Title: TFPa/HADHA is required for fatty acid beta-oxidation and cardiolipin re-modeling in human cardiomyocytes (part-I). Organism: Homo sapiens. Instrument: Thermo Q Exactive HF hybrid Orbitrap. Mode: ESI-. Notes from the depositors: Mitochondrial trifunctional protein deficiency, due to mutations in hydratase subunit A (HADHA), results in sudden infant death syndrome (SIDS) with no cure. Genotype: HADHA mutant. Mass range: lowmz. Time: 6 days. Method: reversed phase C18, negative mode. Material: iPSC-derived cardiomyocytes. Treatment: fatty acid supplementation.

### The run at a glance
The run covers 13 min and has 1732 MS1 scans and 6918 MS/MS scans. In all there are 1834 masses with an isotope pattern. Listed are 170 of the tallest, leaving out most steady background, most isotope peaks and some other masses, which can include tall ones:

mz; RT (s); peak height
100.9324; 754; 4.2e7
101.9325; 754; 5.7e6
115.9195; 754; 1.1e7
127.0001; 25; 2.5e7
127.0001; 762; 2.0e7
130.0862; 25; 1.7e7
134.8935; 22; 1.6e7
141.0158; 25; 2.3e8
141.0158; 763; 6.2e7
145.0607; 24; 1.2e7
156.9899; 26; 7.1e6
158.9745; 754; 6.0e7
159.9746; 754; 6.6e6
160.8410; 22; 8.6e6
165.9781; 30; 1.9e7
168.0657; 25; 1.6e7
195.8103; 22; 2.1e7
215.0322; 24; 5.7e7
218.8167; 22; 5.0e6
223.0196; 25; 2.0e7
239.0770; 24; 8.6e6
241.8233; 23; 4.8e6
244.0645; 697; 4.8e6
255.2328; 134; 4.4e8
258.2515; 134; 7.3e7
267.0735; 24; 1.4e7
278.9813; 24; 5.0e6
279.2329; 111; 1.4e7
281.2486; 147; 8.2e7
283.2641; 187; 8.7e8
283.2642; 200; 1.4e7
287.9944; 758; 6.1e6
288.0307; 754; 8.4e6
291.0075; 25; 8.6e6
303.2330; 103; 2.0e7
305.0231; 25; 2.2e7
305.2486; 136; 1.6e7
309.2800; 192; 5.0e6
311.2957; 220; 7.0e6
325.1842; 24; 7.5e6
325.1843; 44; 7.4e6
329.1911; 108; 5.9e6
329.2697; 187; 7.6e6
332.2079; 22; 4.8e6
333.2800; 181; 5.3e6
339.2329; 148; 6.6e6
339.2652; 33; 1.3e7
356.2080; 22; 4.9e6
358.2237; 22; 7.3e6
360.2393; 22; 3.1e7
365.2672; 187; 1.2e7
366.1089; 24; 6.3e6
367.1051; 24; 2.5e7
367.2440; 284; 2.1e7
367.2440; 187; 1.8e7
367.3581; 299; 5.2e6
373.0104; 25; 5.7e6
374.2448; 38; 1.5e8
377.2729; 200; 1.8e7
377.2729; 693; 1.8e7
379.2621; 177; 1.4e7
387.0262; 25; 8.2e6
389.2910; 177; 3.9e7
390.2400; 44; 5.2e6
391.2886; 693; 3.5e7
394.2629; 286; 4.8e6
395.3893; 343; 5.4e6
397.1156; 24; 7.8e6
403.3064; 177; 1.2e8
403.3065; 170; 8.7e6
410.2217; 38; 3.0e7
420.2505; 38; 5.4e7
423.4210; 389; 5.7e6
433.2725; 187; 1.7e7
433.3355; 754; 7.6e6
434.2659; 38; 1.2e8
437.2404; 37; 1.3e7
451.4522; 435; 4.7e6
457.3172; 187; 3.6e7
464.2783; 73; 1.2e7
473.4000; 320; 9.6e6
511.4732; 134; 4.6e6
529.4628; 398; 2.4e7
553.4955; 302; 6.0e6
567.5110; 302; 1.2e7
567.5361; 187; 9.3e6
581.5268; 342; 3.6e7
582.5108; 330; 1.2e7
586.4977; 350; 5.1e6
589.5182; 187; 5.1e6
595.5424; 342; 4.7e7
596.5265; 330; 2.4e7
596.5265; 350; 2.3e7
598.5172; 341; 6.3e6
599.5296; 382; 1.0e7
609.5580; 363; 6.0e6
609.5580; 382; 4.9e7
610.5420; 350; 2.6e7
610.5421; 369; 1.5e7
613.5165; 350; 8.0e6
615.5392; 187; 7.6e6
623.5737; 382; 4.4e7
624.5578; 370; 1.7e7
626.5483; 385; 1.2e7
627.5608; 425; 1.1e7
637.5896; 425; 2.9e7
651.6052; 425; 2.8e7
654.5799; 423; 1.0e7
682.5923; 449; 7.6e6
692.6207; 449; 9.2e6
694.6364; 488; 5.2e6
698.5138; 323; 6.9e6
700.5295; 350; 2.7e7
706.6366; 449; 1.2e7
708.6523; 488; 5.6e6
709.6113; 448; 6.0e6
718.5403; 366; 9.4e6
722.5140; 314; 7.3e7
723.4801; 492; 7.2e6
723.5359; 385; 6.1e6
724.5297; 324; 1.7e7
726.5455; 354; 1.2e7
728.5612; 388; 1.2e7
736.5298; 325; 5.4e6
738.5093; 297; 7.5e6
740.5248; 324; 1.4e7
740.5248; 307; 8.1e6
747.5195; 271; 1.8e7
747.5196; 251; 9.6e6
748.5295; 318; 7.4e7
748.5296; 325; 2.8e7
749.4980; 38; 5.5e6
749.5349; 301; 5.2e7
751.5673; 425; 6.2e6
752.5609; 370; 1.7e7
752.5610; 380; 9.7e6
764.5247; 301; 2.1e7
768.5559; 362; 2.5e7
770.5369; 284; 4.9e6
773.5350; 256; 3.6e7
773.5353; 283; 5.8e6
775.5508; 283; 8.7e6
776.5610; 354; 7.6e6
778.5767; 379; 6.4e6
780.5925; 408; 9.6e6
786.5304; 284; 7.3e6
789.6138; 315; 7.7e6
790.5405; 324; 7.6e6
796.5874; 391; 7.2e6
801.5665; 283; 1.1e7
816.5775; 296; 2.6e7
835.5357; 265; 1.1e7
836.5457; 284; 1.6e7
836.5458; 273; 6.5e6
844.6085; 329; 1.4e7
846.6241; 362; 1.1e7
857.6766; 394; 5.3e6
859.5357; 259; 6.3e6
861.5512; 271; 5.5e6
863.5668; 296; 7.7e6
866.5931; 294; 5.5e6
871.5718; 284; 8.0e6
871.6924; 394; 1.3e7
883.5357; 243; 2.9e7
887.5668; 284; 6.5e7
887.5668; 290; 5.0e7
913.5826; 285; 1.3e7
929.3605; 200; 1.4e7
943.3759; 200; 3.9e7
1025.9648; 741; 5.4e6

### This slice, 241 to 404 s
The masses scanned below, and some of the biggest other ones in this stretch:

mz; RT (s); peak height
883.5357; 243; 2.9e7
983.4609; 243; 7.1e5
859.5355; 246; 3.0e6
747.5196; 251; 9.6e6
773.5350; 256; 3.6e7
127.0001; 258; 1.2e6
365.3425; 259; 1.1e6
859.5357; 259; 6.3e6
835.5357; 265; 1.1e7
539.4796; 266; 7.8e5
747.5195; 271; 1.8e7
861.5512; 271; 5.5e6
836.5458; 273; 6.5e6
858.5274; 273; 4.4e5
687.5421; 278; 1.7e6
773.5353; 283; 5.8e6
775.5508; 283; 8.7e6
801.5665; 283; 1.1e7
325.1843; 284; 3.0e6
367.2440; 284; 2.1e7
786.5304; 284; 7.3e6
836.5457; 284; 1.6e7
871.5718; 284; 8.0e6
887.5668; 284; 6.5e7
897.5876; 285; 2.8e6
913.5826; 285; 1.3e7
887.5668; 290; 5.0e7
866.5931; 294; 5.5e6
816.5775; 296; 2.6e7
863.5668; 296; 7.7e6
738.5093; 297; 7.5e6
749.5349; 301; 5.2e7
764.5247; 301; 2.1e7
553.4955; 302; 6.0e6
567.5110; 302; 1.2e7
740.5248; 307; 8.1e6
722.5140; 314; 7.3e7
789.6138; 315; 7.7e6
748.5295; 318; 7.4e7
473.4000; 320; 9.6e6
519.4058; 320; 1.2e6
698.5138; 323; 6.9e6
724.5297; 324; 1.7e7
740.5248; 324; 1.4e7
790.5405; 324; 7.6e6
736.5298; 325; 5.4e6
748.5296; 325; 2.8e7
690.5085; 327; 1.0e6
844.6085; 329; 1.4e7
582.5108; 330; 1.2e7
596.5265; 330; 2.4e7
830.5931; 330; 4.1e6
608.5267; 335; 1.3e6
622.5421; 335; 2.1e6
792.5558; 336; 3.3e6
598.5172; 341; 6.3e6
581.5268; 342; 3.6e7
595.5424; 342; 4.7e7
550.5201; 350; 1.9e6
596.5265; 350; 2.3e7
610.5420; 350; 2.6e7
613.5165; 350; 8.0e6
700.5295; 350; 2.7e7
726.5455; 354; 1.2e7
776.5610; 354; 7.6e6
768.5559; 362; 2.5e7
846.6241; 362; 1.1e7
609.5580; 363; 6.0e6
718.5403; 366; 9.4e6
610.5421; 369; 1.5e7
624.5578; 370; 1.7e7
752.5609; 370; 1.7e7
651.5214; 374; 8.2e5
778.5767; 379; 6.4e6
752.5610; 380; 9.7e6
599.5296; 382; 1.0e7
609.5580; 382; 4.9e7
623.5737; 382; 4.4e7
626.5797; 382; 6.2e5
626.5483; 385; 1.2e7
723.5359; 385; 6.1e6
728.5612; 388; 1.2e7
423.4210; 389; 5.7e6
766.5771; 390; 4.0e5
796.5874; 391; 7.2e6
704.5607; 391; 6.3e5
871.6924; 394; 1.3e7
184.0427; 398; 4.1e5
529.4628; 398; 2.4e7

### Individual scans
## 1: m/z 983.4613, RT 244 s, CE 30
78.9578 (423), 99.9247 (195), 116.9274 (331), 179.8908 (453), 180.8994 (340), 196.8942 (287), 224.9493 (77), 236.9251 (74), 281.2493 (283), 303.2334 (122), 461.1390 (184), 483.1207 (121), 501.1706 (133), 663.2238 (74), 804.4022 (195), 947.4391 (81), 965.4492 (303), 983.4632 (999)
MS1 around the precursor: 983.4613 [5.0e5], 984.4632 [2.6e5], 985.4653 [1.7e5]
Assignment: Precursor loses H2O to 965.4492, 2 H2O to 947.4391.

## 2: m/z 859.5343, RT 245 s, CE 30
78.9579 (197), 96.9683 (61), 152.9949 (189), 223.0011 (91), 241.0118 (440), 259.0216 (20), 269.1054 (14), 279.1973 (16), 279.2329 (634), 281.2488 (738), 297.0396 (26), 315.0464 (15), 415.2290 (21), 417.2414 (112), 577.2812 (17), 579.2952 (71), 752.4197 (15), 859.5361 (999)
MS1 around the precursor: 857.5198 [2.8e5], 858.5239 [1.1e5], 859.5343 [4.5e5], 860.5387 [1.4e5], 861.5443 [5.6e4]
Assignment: Level 3: PI 18:1_18:2 | C45H81O13P | [M-H]-.
Annotated peaks:
- 152.9949 C3H6O5P-
- 223.0011 C6H8O7P-
- 241.0118 C6H10O8P-
- 279.2329 C18H31O2-
- 281.2488 C18H33O2-
- 417.2414 C21H38O6P-
- 579.2952 C27H48O11P-
- 859.5361 C45H80O13P- (precursor)

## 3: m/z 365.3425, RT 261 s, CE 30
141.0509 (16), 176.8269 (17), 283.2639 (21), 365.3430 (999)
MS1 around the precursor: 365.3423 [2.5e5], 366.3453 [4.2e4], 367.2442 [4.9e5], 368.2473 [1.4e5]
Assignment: Tentative composition C24H45O2-.

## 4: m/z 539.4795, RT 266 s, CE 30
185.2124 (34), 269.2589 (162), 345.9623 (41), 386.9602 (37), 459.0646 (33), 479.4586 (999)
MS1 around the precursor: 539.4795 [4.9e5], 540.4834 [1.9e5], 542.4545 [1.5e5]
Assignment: Formula candidates: C32H63N2O4- 0.42. Precursor loses C2H4O2 to 479.4586.

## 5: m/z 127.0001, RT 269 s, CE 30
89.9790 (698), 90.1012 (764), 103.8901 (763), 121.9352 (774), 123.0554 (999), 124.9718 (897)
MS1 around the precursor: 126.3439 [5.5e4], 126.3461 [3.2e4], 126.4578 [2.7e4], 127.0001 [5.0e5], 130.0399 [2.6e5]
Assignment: Likely inorganic or metal-containing ion.

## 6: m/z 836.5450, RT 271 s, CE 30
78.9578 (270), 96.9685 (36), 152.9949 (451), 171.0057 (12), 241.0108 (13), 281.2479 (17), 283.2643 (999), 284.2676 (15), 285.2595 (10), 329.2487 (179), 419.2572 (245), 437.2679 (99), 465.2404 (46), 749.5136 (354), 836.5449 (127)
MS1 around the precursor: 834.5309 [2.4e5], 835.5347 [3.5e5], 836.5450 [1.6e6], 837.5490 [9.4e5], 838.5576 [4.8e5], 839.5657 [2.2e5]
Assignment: Lipid: PS 18:0_22:5 (C46H80NO10P, [M-H]-).
Annotated peaks:
- 152.9949 C3H6O5P-
- 283.2643 C18H35O2-
- 329.2487 C22H33O2-
- 419.2572 C21H40O6P-
- 437.2679 C21H42O7P-
- 465.2404 C25H38O6P-
- 749.5136 C43H74O8P- (C3H5NO2 lost)
- 836.5449 C46H79NO10P- (precursor)

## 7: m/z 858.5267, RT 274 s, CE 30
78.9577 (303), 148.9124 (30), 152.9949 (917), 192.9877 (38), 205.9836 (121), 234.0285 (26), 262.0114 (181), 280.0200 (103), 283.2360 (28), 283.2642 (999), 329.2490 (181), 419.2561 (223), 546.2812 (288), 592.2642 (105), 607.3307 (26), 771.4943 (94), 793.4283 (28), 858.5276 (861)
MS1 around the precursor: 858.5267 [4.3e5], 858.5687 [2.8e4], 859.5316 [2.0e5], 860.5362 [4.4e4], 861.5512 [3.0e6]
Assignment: Comes out with scan 6, and together they fit one molecule, C46H80NO10P, as [M-H]- there and [M+Na-2H]- here. Probably PS 40:5, C46H80NO10P, as [M+Na-2H]-. Another ion of the same compound would help confirm this.
Annotated peaks:
- 205.9836 C3H6NNaO6P-
- 280.0200 C6H12NNaO8P-
- 283.2642 C18H35O2-
- 329.2490 C22H33O2-
- 546.2812 C24H46NNaO9P-
- 592.2642 C28H44NNaO9P-
- 771.4943 C43H73NaO8P- (C3H5NO2 lost)
- 858.5276 C46H78NNaO10P- (precursor)

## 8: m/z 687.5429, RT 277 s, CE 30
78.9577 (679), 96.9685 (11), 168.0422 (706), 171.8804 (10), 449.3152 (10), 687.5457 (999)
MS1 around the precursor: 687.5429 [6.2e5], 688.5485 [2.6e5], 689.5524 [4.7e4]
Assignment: C38H76N2O6P-; most likely C38H77N2O6P as [M-H]-. No structure assigned.
Ranked candidates for C38H77N2O6P [M-H]-:
- CCCCCCCCCCCCCC=CC(O)C(COP(=O)(O)OCCN(C)C)NC(=O)CCCCCCCCCCCCCCC: 0.21
- other: 0.79
Annotated peaks:
- 168.0422 C4H11NO4P-
- 687.5457 C38H76N2O6P- (precursor)

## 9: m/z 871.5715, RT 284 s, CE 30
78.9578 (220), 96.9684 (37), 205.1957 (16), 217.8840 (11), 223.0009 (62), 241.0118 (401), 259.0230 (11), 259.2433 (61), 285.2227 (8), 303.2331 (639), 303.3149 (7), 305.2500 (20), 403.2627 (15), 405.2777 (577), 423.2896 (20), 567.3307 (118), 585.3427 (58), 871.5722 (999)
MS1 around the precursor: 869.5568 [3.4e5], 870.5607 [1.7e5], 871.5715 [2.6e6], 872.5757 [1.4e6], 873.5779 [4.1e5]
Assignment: Probably PI O-38:4, C47H85O12P, as [M-H]-.
Annotated peaks:
- 223.0009 C6H8O7P-
- 241.0118 C6H10O8P-
- 259.2433 C19H31-
- 303.2331 C20H31O2-
- 405.2777 C21H42O5P-
- 567.3307 C27H52O10P-
- 871.5722 C47H84O12P- (precursor)

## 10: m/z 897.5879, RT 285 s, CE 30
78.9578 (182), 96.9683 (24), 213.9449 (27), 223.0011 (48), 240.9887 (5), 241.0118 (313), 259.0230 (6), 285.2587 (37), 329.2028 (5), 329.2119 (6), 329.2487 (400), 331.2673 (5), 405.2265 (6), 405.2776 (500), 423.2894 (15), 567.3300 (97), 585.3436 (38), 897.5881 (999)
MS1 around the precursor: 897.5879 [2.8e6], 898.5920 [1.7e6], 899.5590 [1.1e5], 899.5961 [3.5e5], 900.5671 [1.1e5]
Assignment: Probably PI O-40:5, C49H87O12P, as [M-H]-.
Annotated peaks:
- 223.0011 C6H8O7P-
- 241.0118 C6H10O8P-
- 285.2587 C21H33-
- 329.2487 C22H33O2-
- 405.2776 C21H42O5P-
- 567.3300 C27H52O10P-
- 897.5881 C49H86O12P- (precursor)

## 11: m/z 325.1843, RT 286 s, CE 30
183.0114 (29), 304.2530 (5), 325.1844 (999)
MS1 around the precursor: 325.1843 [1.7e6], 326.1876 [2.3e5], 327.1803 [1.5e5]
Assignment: C18H29O3S-; most likely C18H30O3S as [M-H]-. No structure assigned. Likely class: Benzene and substituted derivatives. A better scan would help confirm this.
Ranked candidates for C18H30O3S [M-H]-:
- 4-dodecan-3-ylbenzenesulfonic acid, CCCCCCCCCC(CC)c1ccc(S(=O)(=O)O)cc1: 0.16
- 4-dodecan-6-ylbenzenesulfonic acid, CCCCCCC(CCCCC)c1ccc(S(=O)(=O)O)cc1: 0.11
- 4-dodecan-2-ylbenzenesulfonic acid, CCCCCCCCCCC(C)c1ccc(S(=O)(=O)O)cc1: 0.06
- Dodecylbenzenesulfonic acid, CCCCCCCCCCCCc1ccc(S(=O)(=O)O)cc1: 0.05
- other: 0.62
Annotated peaks:
- 183.0114 C8H7O3S- (C10H22 lost)
- 325.1844 C18H29O3S- (precursor)

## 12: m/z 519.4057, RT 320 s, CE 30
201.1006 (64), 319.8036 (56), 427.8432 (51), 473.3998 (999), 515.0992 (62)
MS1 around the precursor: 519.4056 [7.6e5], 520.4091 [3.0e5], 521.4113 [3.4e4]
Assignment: Tentative composition C32H55O5-.
Annotated peaks:
- 473.3998 C31H53O3- (CH2O2 lost)

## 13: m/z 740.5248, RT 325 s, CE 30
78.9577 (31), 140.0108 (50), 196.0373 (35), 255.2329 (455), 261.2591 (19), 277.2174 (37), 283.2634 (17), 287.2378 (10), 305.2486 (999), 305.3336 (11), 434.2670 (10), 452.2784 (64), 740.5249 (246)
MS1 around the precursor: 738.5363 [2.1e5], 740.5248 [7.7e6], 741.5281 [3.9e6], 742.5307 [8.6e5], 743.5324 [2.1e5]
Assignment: [M-H]- of PE 16:0_20:3, C41H76NO8P (rule-based lipid annotation).
Annotated peaks:
- 255.2329 C16H31O2-
- 305.2486 C20H33O2-
- 452.2784 C21H43NO7P-
- 740.5249 C41H75NO8P- (precursor)

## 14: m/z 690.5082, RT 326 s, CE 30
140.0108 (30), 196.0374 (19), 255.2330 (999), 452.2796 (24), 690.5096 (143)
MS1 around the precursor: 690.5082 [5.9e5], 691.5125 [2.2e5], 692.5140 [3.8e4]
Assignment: Probably PE 32:0, C37H74NO8P, as [M-H]-.
Annotated peaks:
- 255.2330 C16H31O2-
- 690.5096 C37H73NO8P- (precursor)

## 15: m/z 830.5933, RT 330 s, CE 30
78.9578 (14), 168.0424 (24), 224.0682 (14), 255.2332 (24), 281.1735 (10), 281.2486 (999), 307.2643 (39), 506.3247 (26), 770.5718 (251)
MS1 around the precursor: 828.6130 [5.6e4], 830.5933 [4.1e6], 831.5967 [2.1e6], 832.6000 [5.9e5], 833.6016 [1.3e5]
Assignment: [M+HCOO]- of PC 18:1_18:1, C44H84NO8P (rule-based lipid annotation).
Annotated peaks:
- 281.2486 C18H33O2-
- 770.5718 C43H81NO8P- (C2H4O2 lost)

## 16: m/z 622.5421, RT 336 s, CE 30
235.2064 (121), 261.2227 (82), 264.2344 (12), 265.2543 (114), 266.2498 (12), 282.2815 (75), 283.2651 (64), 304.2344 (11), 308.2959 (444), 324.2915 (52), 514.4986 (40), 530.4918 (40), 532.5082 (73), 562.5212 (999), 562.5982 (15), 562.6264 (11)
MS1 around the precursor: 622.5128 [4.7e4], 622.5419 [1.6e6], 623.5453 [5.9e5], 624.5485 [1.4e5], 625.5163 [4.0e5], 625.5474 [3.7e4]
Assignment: Tentatively the lipid Cer 36:2;O2 (C36H69NO3, [M+CH3COO]-).
Annotated peaks:
- 235.2064 C16H27O-
- 261.2227 C18H29O-
- 265.2543 C18H33O-
- 283.2651 C18H35O2-
- 308.2959 C20H38NO-
- 324.2915 C20H38NO2-
- 532.5082 C35H66NO2- (C3H6O3 lost)
- 562.5212 C36H68NO3- (C2H4O2 lost)

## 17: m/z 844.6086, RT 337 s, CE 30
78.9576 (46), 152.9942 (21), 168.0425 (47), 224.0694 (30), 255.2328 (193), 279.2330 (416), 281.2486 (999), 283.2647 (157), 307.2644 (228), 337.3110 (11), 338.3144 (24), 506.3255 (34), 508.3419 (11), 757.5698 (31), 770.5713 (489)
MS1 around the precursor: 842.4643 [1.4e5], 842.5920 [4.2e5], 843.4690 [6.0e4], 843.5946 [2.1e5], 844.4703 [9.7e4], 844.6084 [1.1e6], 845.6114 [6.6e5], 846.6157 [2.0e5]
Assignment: Elutes with scan 15, and the two masses fit one molecule, C44H84NO8P, as [M+HCOO]- there and [M+CH3COO]- here. The fragments point to phosphatidylcholine: PC 18:1_18:1, C44H84NO8P, [M+CH3COO]-. Double-bond positions are not determined.
Annotated peaks:
- 168.0425 C4H11NO4P-
- 255.2328 C16H31O2-
- 279.2330 C18H31O2-
- 281.2486 C18H33O2-
- 283.2647 C18H35O2-
- 307.2644 C20H35O2-
- 770.5713 C43H81NO8P- (C3H6O2 lost)

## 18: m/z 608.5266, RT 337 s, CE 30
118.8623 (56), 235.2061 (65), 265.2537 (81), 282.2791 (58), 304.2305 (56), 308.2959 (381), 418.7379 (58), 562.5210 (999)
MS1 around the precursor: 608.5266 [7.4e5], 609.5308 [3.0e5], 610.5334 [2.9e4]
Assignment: Comes out with scan 16, and together they fit one molecule, C36H69NO3, as [M+CH3COO]- there and [M+HCOO]- here. So this ion is probably C37H70NO5-.
Annotated peaks:
- 235.2061 C16H27O-
- 265.2537 C18H33O-
- 308.2959 C20H38NO-
- 562.5210 C36H68NO3- (CH2O2 lost)

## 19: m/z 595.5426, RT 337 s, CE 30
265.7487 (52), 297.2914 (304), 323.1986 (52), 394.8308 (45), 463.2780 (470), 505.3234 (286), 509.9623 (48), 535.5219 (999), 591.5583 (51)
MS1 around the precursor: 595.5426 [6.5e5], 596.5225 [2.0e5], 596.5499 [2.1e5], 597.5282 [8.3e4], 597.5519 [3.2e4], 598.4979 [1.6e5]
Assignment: Composition C36H71N2O4-; not identified further.
Annotated peaks:
- 297.2914 C18H37N2O-
- 535.5219 C34H67N2O2- (C2H4O2 lost)

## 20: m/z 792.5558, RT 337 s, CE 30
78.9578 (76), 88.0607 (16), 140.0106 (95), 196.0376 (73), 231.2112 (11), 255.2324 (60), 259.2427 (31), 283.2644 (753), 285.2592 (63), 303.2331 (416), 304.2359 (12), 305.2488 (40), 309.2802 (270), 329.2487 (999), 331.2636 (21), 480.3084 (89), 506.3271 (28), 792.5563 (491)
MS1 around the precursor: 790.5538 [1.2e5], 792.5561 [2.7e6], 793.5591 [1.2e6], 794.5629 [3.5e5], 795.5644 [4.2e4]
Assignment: [M-H]- of PE 40:5, C45H80NO8P (rule-based lipid annotation).
Annotated peaks:
- 196.0376 C5H11NO5P-
- 255.2324 C16H31O2-
- 283.2644 C18H35O2-
- 285.2592 C21H33-
- 303.2331 C20H31O2-
- 305.2488 C20H33O2-
- 309.2802 C20H37O2-
- 329.2487 C22H33O2-
- 480.3084 C23H47NO7P-
- 792.5563 C45H79NO8P- (precursor)

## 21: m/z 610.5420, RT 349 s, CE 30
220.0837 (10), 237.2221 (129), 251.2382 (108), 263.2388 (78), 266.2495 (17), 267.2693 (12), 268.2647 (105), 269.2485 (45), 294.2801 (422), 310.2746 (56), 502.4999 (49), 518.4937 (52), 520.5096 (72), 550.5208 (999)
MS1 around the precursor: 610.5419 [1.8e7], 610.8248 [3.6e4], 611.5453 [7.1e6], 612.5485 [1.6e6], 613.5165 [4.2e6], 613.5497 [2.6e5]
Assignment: Lipid Cer 35:1;O2 (C35H69NO3, [M+CH3COO]-), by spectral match. Class: ceramide.
Annotated peaks:
- 237.2221 C16H29O-
- 251.2382 C17H31O-
- 263.2388 C18H31O-
- 268.2647 C17H34NO-
- 269.2485 C17H33O2-
- 294.2801 C19H36NO-
- 518.4937 C34H64NO2- (C3H8O3 lost)
- 550.5208 C35H68NO3- (C2H4O2 lost)

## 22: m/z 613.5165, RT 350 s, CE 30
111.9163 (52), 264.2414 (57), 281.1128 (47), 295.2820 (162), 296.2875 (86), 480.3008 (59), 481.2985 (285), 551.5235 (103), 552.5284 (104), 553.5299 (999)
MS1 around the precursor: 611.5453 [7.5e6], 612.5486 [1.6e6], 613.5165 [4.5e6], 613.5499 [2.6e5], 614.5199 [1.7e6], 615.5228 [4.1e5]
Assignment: Comes out with scan 21, and together they fit one molecule, C35H69NO3, as [M+CH3COO]- there and [M+NO3]- here. Without that clue: Formula candidates: C35H69N2O6- 0.19.

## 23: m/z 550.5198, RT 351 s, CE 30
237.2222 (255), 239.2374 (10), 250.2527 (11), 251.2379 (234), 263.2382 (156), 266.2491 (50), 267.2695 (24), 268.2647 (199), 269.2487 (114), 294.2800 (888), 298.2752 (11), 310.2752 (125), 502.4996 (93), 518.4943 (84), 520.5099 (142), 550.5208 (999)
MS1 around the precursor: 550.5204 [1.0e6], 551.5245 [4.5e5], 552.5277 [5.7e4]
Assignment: Appears at about the same time as scan 21, and together they fit one molecule, C35H69NO3, as [M+CH3COO]- there and [M-H]- here. [M-H]- of Cer 35:1;O2, C35H69NO3; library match, given at the level the spectrum supports.
Annotated peaks:
- 237.2222 C16H29O-
- 239.2374 C16H31O-
- 251.2379 C17H31O-
- 263.2382 C18H31O-
- 268.2647 C17H34NO-
- 269.2487 C17H33O2-
- 294.2800 C19H36NO-
- 298.2752 C18H36NO2-
- 310.2752 C19H36NO2-
- 502.4996 C34H64NO- (CH4O2 lost)
- 518.4943 C34H64NO2- (CH4O lost)
- 520.5099 C34H66NO2- (CH2O lost)
- 550.5208 C35H68NO3- (precursor)

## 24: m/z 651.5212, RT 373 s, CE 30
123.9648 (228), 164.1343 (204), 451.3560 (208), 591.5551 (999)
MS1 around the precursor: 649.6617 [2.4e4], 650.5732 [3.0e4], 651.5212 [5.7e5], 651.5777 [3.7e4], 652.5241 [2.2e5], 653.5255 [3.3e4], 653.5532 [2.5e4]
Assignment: Likely inorganic or metal-containing ion.

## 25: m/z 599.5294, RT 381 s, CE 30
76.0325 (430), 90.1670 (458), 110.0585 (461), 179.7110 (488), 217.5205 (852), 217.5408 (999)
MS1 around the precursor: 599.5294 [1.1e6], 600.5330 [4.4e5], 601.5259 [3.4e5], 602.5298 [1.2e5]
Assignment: Composition C36H72ClN2O2-; not identified further. Another ion of the same compound would help confirm this. Much of the strong signal is not assigned to this ion.

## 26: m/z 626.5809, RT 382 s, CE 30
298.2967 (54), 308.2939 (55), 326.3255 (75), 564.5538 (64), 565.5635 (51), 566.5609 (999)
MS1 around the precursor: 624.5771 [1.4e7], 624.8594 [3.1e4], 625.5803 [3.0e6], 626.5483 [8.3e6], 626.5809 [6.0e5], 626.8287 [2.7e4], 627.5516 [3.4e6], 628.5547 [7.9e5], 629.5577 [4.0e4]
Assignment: Likely inorganic or metal-containing ion. The spectrum may be mixed.

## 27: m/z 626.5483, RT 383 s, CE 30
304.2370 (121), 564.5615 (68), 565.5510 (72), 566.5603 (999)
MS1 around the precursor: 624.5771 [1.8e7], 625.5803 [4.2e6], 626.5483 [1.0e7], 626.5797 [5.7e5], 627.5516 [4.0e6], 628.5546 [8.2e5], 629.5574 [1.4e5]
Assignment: Likely inorganic or metal-containing ion. A better scan would help confirm this.

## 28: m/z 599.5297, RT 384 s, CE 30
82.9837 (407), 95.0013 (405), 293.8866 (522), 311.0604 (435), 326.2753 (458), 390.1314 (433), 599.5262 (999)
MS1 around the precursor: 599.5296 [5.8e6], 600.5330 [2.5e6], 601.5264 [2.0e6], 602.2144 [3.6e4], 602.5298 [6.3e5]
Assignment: Composition C36H72ClN2O2-; not identified further. Another ion of the same compound would help confirm this.

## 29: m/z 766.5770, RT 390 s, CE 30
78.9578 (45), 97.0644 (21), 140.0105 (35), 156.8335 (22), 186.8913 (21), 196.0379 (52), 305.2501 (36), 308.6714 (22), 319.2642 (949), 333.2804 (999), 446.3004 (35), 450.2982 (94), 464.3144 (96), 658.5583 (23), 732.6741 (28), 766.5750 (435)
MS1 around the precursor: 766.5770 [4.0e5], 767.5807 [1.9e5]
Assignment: C44H81NO7P-; most likely C44H82NO7P as [M-H]-. No structure assigned. Likely class: Glycerophospholipids.
Annotated peaks:
- 196.0379 C5H11NO5P-
- 319.2642 C21H35O2-
- 333.2804 C22H37O2-
- 450.2982 C22H45NO6P-
- 464.3144 C23H47NO6P-
- 766.5750 C44H81NO7P- (precursor)

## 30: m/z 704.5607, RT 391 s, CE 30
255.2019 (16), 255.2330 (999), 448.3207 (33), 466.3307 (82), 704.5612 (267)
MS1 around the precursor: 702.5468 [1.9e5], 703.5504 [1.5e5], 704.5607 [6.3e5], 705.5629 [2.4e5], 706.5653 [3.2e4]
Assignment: C39H79NO7P-; most likely C39H80NO7P as [M-H]-. No structure assigned. Likely class: Glycerophospholipids.
Annotated peaks:
- 255.2330 C16H31O2-
- 466.3307 C23H49NO6P-
- 704.5612 C39H79NO7P- (precursor)

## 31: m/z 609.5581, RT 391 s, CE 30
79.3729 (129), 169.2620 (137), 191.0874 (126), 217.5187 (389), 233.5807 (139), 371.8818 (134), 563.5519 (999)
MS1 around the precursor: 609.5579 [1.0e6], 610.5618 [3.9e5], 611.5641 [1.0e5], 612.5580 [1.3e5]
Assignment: Appears at about the same time as scan 25, and the two masses fit one molecule, C36H72N2O2, as [M+Cl]- there and [M+HCOO]- here. That would make the ion C37H73N2O4-.

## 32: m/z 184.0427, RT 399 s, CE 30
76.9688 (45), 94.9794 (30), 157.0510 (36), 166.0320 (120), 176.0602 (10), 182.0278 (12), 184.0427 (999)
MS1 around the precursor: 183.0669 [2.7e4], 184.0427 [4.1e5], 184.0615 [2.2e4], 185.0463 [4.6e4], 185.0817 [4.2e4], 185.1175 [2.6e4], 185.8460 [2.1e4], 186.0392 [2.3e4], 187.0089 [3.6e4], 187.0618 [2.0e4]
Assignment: Precursor loses H2O to 166.0320.

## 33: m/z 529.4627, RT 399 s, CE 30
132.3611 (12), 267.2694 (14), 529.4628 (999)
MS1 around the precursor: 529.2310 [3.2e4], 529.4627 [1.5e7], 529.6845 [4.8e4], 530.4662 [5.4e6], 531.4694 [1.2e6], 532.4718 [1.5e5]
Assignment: Tentatively Irganox 1076, CCCCCCCCCCCCCCCCCCOC(=O)CCc1cc(C(C)(C)C)c(O)c(C(C)(C)C)c1 or a related isomer (C35H62O3, [M-H]-). Likely class: Fatty Acyls. A better scan would help confirm this.
Ranked candidates for C35H62O3 [M-H]-:
- Irganox 1076, CCCCCCCCCCCCCCCCCCOC(=O)CCc1cc(C(C)(C)C)c(O)c(C(C)(C)C)c1: 0.27
- octadecyl 3-(2,3-ditert-butyl-4-hydroxyphenyl)propanoate, CCCCCCCCCCCCCCCCCCOC(=O)CCc1ccc(O)c(C(C)(C)C)c1C(C)(C)C: 0.06
- octadecyl 3-(2,6-ditert-butyl-4-hydroxyphenyl)propanoate, CCCCCCCCCCCCCCCCCCOC(=O)CCc1c(C(C)(C)C)cc(O)cc1C(C)(C)C: 0.05
- CCCCCCCCCCCC(CCCCCC)OC(=O)CCc1cc(C(C)(C)C)c(O)c(C(C)(C)C)c1: 0.03
- octadecyl 3-(2,5-ditert-butyl-4-hydroxyphenyl)propanoate, CCCCCCCCCCCCCCCCCCOC(=O)CCc1cc(C(C)(C)C)c(O)cc1C(C)(C)C: 0.03
- other: 0.56
Annotated peaks:
- 267.2694 C18H35O-
- 529.4628 C35H61O3- (precursor)

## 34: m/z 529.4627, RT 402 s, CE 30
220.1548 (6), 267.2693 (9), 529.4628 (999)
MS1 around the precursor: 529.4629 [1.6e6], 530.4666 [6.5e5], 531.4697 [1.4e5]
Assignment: Tentatively Irganox 1076, CCCCCCCCCCCCCCCCCCOC(=O)CCc1cc(C(C)(C)C)c(O)c(C(C)(C)C)c1 or a related isomer (C35H62O3, [M-H]-). Likely class: Fatty Acyls. A better scan would help confirm this.
Ranked candidates for C35H62O3 [M-H]-:
- Irganox 1076, CCCCCCCCCCCCCCCCCCOC(=O)CCc1cc(C(C)(C)C)c(O)c(C(C)(C)C)c1: 0.27
- octadecyl 3-(2,3-ditert-butyl-4-hydroxyphenyl)propanoate, CCCCCCCCCCCCCCCCCCOC(=O)CCc1ccc(O)c(C(C)(C)C)c1C(C)(C)C: 0.06
- octadecyl 3-(2,6-ditert-butyl-4-hydroxyphenyl)propanoate, CCCCCCCCCCCCCCCCCCOC(=O)CCc1c(C(C)(C)C)cc(O)cc1C(C)(C)C: 0.05
- CCCCCCCCCCCC(CCCCCC)OC(=O)CCc1cc(C(C)(C)C)c(O)c(C(C)(C)C)c1: 0.03
- octadecyl 3-(2,5-ditert-butyl-4-hydroxyphenyl)propanoate, CCCCCCCCCCCCCCCCCCOC(=O)CCc1cc(C(C)(C)C)c(O)cc1C(C)(C)C: 0.03
- other: 0.56
Annotated peaks:
- 267.2693 C18H35O-
- 529.4628 C35H61O3- (precursor)

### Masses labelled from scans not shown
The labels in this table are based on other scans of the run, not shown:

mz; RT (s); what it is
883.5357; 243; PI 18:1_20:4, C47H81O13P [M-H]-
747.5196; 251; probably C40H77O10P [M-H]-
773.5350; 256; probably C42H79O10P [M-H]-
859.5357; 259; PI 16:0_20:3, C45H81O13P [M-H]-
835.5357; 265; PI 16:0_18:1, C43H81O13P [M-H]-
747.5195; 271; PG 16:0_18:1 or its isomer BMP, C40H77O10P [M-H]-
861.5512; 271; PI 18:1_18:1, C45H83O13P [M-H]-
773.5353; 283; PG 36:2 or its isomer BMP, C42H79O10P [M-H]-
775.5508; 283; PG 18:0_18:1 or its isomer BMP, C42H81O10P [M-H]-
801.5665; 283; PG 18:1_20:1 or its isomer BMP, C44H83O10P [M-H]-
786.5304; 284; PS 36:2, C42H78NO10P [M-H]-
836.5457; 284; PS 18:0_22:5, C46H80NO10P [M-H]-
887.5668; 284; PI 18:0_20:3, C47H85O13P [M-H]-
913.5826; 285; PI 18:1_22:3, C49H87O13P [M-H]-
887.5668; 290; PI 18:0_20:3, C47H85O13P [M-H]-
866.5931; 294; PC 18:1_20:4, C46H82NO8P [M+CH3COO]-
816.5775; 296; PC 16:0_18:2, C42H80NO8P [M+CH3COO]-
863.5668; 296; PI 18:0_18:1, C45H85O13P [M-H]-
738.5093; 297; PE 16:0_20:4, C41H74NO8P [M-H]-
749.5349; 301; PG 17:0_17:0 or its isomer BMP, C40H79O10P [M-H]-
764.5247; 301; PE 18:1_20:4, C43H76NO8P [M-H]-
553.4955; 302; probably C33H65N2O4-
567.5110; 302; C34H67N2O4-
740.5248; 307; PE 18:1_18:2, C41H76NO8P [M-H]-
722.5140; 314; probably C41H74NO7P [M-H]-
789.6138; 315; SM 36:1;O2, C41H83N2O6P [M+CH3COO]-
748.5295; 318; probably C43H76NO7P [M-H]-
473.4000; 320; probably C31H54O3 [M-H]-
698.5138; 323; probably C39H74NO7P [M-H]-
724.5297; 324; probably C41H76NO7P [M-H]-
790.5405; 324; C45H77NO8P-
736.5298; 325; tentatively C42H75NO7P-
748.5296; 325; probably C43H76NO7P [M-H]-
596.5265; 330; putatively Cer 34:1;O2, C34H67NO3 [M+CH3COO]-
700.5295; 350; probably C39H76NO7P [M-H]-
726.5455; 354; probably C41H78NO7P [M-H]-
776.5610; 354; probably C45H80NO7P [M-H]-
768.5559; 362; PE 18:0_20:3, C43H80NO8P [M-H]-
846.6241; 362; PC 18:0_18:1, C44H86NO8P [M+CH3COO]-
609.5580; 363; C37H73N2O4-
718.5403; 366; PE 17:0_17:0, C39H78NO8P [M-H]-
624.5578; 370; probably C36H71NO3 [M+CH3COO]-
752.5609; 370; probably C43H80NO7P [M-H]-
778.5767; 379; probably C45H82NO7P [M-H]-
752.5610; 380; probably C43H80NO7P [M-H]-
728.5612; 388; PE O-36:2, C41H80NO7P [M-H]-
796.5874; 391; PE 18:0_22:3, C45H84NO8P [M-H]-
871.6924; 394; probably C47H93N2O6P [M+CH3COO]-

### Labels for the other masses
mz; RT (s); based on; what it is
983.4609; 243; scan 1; unknown
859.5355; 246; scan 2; PI 18:1_18:2, C45H81O13P [M-H]-
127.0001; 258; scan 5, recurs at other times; probably an inorganic or metal-containing ion (perhaps background, or a peak's tail)
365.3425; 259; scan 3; tentatively C24H45O2-
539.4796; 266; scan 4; unknown
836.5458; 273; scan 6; PS 18:0_22:5, C46H80NO10P [M-H]-
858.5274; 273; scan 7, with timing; probably [M+Na-2H]- of the molecule that gives 836.5458 (PS 18:0_22:5)
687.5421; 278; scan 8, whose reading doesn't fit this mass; unknown
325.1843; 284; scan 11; probably C18H30O3S [M-H]-
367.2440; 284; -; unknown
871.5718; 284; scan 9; likely PI O-38:4, C47H85O12P [M-H]-
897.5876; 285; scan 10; likely PI O-40:5, C49H87O12P [M-H]-
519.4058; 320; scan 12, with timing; probably [M+HCOO]- of the molecule that gives 473.4000 (C31H54O3)
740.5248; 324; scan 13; PE 16:0_20:3, C41H76NO8P [M-H]-
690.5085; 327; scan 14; likely PE 32:0, C37H74NO8P [M-H]-
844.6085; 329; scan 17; PC 18:1_18:1, C44H84NO8P [M+CH3COO]-
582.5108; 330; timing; probably [M+HCOO]- of the molecule that gives 596.5265 (putatively Cer 34:1;O2)
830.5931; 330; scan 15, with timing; probably [M+HCOO]- of the molecule that gives 844.6085 (PC 18:1_18:1)
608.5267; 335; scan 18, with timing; probably [M+HCOO]- of the molecule that gives 622.5421 (tentatively Cer 36:2;O2)
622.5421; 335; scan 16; tentatively Cer 36:2;O2, C36H69NO3 [M+CH3COO]-
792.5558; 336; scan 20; PE 40:5, C45H80NO8P [M-H]-
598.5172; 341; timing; probably [M+NO3]- of the molecule that gives 595.5424 (C34H68N2O2)
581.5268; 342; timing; probably [M+HCOO]- of the molecule that gives 595.5424 (C34H68N2O2)
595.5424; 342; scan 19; C36H71N2O4-, which with 581.5268 and 598.5172 fits [M+CH3COO]- of C34H68N2O2
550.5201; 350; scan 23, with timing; probably [M-H]- of the molecule that gives 610.5420 (putatively Cer 35:1;O2)
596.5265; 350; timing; probably [M+HCOO]- of the molecule that gives 610.5420 (putatively Cer 35:1;O2)
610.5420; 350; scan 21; putatively Cer 35:1;O2, C35H69NO3 [M+CH3COO]-
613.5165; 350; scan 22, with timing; probably [M+NO3]- of the molecule that gives 610.5420 (putatively Cer 35:1;O2)
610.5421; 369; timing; probably [M+HCOO]- of the molecule that gives 624.5578 (C36H71NO3)
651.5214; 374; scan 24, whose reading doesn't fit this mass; unknown
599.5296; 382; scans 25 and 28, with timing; probably [M+Cl]- of the molecule that gives 609.5580 (C36H72N2O2)
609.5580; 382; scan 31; probably C37H73N2O4-, which with 623.5737 and 599.5296 fits [M+HCOO]- of C36H72N2O2
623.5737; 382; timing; probably [M+CH3COO]- of the molecule that gives 609.5580 (C36H72N2O2)
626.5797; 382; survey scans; probably an isotope peak of 623.5737
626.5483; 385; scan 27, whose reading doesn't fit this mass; unknown
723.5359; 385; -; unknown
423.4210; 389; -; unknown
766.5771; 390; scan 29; probably C44H82NO7P [M-H]-
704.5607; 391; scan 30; probably C39H80NO7P [M-H]-
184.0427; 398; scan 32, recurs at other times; unknown (perhaps background, or a peak's tail)
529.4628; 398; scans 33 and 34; tentatively Irganox 1076 or an isomer, C35H62O3 [M-H]-, usually a lab contaminant

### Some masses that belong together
- At 273 s, 2 masses probably come from one molecule, PS 18:0_22:5 (C46H80NO10P): 836.5458 [M-H]- and 858.5274 [M+Na-2H]-.
- At 320 s, 2 masses probably come from one molecule, C31H54O3: 473.4000 [M-H]- and 519.4058 [M+HCOO]-.
- At 329 s, 2 masses probably come from one molecule, PC 18:1_18:1 (C44H84NO8P): 844.6085 [M+CH3COO]- and 830.5931 [M+HCOO]-.
- At 330 s, 2 masses probably come from one molecule, putatively Cer 34:1;O2 (C34H67NO3): 596.5265 [M+CH3COO]- and 582.5108 [M+HCOO]-.
- At 335 s, 2 masses probably come from one molecule, tentatively Cer 36:2;O2 (C36H69NO3): 622.5421 [M+CH3COO]- and 608.5267 [M+HCOO]-.
- At 342 s, 3 masses probably come from one molecule, C34H68N2O2: 595.5424 [M+CH3COO]-, 581.5268 [M+HCOO]- and 598.5172 [M+NO3]-.
- At 350 s, 4 masses probably come from one molecule, putatively Cer 35:1;O2 (C35H69NO3): 610.5420 [M+CH3COO]-, 550.5201 [M-H]-, 596.5265 [M+HCOO]- and 613.5165 [M+NO3]-.
- At 370 s, 2 masses probably come from one molecule, C36H71NO3: 624.5578 [M+CH3COO]- and 610.5421 [M+HCOO]-.
- At 382 s, 3 masses probably come from one molecule, C36H72N2O2: 609.5580 [M+HCOO]-, 623.5737 [M+CH3COO]- and 599.5296 [M+Cl]-.